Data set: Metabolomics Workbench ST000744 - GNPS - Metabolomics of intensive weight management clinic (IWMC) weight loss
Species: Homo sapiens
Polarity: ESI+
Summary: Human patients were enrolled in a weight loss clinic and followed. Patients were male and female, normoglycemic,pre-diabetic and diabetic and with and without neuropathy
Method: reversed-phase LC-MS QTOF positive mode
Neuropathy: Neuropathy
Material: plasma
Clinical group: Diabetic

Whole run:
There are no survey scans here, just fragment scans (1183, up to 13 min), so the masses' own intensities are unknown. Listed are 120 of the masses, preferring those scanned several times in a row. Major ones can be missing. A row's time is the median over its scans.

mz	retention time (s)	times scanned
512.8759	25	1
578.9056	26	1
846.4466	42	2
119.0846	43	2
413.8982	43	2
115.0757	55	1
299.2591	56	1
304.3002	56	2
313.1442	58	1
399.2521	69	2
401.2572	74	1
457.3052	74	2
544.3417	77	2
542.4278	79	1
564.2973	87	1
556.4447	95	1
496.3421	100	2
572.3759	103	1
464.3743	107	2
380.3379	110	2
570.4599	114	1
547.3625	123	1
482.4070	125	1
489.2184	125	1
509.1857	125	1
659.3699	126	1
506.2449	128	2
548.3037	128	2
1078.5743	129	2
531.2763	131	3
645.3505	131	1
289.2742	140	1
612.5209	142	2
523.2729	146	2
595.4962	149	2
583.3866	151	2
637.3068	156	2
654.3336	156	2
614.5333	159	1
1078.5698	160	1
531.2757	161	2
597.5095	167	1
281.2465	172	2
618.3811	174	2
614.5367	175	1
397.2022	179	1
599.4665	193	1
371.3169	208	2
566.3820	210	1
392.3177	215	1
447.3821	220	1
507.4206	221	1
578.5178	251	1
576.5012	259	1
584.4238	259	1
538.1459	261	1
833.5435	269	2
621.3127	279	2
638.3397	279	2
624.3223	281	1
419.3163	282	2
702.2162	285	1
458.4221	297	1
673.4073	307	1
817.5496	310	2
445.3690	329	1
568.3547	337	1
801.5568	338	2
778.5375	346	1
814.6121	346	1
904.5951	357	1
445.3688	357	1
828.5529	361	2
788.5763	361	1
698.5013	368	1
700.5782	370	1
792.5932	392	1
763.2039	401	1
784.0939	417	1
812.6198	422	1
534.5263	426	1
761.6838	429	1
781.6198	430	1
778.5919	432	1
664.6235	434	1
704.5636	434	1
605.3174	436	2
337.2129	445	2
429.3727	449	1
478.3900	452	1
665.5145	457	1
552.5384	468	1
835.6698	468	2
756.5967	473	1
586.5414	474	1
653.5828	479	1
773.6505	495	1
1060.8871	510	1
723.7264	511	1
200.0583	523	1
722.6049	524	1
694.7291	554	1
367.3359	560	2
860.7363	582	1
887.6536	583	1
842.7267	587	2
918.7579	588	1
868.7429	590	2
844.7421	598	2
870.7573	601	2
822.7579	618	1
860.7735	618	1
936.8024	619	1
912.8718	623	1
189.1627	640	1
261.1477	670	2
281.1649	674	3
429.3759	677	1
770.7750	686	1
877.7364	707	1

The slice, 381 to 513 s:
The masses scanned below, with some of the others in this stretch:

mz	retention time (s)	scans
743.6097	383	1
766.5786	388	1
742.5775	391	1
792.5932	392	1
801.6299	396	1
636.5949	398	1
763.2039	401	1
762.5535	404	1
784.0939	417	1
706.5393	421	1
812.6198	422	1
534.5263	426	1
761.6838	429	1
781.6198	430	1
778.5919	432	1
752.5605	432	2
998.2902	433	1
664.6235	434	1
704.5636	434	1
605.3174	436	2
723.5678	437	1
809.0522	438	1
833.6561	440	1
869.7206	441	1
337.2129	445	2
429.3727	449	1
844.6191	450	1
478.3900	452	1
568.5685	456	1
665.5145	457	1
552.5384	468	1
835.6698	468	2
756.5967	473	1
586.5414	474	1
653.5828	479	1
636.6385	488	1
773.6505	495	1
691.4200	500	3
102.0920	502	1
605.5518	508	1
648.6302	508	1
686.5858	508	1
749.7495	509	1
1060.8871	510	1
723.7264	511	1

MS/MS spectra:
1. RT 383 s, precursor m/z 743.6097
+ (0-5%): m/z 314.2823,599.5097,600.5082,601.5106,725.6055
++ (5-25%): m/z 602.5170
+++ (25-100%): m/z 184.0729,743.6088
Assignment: sphingomyelin; SM 37:2;O2; C42H83N2O6P; [M+H]+.
Peaks:
m/z 184.0729 C5H15NO4P+
m/z 600.5082 C35H71NO4P+
m/z 743.6088 C42H84N2O6P+ (precursor)

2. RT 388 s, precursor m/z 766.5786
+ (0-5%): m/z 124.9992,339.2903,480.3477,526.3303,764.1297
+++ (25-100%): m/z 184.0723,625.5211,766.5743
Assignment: Level 3: PC O-36:5 | C44H80NO7P | [M+H]+.
Peaks:
m/z 124.9992 C2H6O4P+
m/z 184.0723 C5H15NO4P+
m/z 339.2903 C21H39O3+
m/z 480.3477 C24H51NO6P+
m/z 526.3303 C28H49NO6P+
m/z 625.5211 C41H69O4+
m/z 766.5743 C44H81NO7P+ (precursor)

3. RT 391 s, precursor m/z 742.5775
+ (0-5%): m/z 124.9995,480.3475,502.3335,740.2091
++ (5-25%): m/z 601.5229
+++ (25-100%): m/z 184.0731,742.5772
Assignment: [M+H]+ of PC O-34:3, C42H80NO7P (rule-based lipid annotation). Only the total of carbons and double bonds is known.
Peaks:
m/z 184.0731 C5H15NO4P+
m/z 742.5772 C42H81NO7P+ (precursor)

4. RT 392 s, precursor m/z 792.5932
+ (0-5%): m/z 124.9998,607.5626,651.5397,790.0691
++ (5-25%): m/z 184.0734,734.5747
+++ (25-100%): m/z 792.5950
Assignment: Lipid: PC O-38:6 (C46H82NO7P, [M+H]+). Sum composition; the individual chains are not resolved.
Peaks:
m/z 184.0734 C5H15NO4P+
m/z 792.5950 C46H83NO7P+ (precursor)

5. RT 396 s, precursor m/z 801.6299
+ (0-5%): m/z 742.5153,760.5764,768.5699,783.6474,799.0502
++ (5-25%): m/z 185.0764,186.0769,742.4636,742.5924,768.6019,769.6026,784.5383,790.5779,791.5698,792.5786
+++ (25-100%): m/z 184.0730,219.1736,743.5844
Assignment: A weak lead: PE-Cer 46:6;O2, C48H87N2O6P, [M+H-H2O]+. Confidence 0.52.
Peaks:
m/z 184.0730 C5H15NO4P+
m/z 219.1736 C15H23O+
m/z 742.5924 C46H81NO4P+ loss of C2H5NO
m/z 743.5844 C45H80N2O4P+ loss of C3H6O
m/z 769.6026 C47H82N2O4P+ loss of CH4O

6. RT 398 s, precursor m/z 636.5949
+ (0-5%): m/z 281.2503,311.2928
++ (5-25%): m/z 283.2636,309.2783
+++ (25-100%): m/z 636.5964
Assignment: Likely formula C40H78NO4 ([M]+, ion C40H78NO4+). Confidence 0.86. Likely class: Fatty Acyls.
Peaks:
m/z 283.2636 C18H35O2+
m/z 309.2783 C20H37O2+
m/z 311.2928 C20H39O2+
m/z 636.5964 C40H78NO4+ (precursor)
Chance of each structure for C40H78NO4 [M]+:
0.21 CCCCCCCCC=CCCCCCCCC(=O)OCC[N+](C)(C)CCOC(=O)CCCCCCCCCCCCCCC (in silico)
0.79 none of these

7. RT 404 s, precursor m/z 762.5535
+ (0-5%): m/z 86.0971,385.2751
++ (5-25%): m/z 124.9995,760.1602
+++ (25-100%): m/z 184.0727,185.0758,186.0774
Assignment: Ion formula probably C44H77NO7P+. Confidence 0.78.
Peaks:
m/z 124.9995 C2H6O4P+
m/z 184.0727 C5H15NO4P+

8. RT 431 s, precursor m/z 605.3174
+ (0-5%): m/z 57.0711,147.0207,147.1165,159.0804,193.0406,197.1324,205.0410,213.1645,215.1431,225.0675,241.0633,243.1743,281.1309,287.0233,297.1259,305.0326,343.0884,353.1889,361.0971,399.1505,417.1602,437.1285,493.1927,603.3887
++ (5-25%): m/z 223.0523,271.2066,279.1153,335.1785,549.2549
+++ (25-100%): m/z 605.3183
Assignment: Formula C33H50O6P2, ion [M+H]+. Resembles Bis (2,4-di-tert-butylphenyl) pentaerythritol diphosphite (CC(C)(C)c1ccc(OP2OCC3(CO2)COP(Oc2ccc(C(C)(C)C)cc2C(C)(C)C)OC3)c(C(C)(C)C)c1) but not peak for peak; possibly an isomer.
Peaks:
m/z 159.0804 C11H11O+
m/z 213.1645 C16H21+
m/z 215.1431 C15H19O+
m/z 243.1743 C17H23O+
m/z 271.2066 C19H27O+
m/z 335.1785 C19H28O3P+
m/z 605.3183 C33H51O6P2+ (precursor)

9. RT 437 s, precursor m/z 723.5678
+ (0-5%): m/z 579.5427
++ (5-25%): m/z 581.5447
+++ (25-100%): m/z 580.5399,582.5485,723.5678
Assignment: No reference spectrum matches. Tentative formulas, best first: C38H80N2O8P+, score 0.16. Neutral losses: C2H8NO4P to 582.5485.

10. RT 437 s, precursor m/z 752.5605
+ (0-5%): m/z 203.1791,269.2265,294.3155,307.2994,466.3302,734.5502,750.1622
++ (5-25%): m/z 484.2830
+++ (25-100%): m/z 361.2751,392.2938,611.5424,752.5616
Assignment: [M+H]+ of PE O-38:5, C43H78NO7P. Confidence 0.99.
Peaks:
m/z 203.1791 C15H23+
m/z 269.2265 C20H29+
m/z 294.3155 C20H40N+
m/z 307.2994 C21H39O+
m/z 361.2751 C23H37O3+
m/z 484.2830 C25H43NO6P+
m/z 611.5424 C41H71O3+
m/z 734.5502 C43H77NO6P+ loss of H2O
m/z 752.5616 C43H79NO7P+ (precursor)

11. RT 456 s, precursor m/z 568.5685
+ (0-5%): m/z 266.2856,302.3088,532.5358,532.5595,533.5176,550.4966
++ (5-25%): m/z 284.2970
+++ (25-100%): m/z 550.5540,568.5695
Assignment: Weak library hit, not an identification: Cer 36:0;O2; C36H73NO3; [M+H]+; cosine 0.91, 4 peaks. Tentative formulas, best first: C36H74NO3+, score 0.95. Top candidate: [M+H]+ of C36H73NO3. If C36H74NO3+: fragment formulas: 550.5540 C36H72NO2+, 266.2856 C18H36N+. Neutral losses: H2O to 550.5540.

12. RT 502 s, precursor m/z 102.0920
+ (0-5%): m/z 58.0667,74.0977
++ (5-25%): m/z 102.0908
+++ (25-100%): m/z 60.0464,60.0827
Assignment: Ion formula probably C5H12NO+. Some main peaks are unassigned, so the spectrum may be mixed.

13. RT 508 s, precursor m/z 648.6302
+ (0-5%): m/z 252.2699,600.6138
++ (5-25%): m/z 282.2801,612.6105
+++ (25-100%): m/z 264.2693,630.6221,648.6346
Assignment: The fragments point to ceramide: Cer 18:1;O2/24:1, C42H81NO3, [M+H]+.
Peaks:
m/z 264.2693 C18H34N+
m/z 282.2801 C18H36NO+
m/z 612.6105 C42H78NO+ loss of 2 H2O
m/z 648.6346 C42H82NO3+ (precursor)

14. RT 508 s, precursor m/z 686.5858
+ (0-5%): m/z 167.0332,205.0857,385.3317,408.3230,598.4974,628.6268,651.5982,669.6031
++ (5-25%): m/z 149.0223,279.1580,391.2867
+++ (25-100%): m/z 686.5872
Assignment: Elutes with scan 13, and together they fit one molecule, C42H81NO3, as [M+H]+ there and [M+K]+ here. Probably Cer 42:2;O2, C42H81NO3, as [M+K]+. Another ion of the same compound would help confirm this. Confidence 0.83.
Peaks:
m/z 408.3230 C23H47KNO2+
m/z 598.4974 C37H69KNO2+ loss of C5H12O
m/z 686.5872 C42H81KNO3+ (precursor)

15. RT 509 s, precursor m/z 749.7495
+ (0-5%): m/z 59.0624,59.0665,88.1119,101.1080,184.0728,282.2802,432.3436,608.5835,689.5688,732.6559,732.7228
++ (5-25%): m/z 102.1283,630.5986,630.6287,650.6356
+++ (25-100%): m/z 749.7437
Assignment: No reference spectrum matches. No formula scored well. Neutral losses: NH3 to 732.7228. Low-mass fragments fit 102.1283 C6H16N+, 101.1080 C5H13N2+, 88.1119 C5H14N+.

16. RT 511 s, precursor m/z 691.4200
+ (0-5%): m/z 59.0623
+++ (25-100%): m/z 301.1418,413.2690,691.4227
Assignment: Ion formula probably C40H60NaO8+. This scan alone may not settle the call. Confidence 0.69.
Peaks:
m/z 413.2690 C26H37O4+
m/z 691.4227 C40H60NaO8+ (precursor)

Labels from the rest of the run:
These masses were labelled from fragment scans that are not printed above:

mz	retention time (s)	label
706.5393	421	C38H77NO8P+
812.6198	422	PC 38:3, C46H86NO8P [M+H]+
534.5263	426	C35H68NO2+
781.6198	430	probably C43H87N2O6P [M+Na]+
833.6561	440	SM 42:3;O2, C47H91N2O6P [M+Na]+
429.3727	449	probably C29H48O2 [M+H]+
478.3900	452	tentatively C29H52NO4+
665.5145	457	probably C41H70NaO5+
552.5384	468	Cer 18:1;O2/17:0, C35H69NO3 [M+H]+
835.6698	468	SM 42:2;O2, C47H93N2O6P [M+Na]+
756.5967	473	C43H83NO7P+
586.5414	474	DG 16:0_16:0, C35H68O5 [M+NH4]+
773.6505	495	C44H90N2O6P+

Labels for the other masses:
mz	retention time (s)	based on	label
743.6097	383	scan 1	SM 37:2;O2, C42H83N2O6P [M+H]+
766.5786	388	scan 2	PC O-36:5, C44H80NO7P [M+H]+
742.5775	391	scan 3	PC O-34:3, C42H80NO7P [M+H]+
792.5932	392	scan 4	PC O-38:6, C46H82NO7P [M+H]+
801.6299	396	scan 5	tentatively PE-Cer 46:6;O2, C48H87N2O6P [M+H-H2O]+
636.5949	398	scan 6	probably C40H78NO4 [M]+
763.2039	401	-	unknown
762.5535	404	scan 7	tentatively C44H77NO7P+
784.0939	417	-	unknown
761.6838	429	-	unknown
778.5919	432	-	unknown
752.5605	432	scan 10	PE O-38:5, C43H78NO7P [M+H]+
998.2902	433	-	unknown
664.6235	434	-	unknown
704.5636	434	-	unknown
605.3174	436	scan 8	tentatively Bis (2,4-di-tert-butylphenyl) pentaerythritol diphosphite or an isomer, C33H50O6P2 [M+H]+, usually a lab contaminant
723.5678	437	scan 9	unknown
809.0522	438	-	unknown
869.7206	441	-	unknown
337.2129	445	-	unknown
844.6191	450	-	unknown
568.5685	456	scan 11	unknown
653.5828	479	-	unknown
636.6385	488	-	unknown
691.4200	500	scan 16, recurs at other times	tentatively C40H60NaO8+ (perhaps background, or a peak's tail)
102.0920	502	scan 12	tentatively C5H12NO+ (the spectrum may be mixed)
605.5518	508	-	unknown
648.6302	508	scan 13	Cer 18:1;O2/24:1, C42H81NO3 [M+H]+
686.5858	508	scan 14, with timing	probably [M+K]+ of the molecule that gives 648.6302 (Cer 18:1;O2/24:1)
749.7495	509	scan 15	unknown
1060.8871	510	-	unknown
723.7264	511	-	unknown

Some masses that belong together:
- At 508 s, 2 masses probably come from one molecule, Cer 18:1;O2/24:1 (C42H81NO3): 648.6302 [M+H]+ and 686.5858 [M+K]+.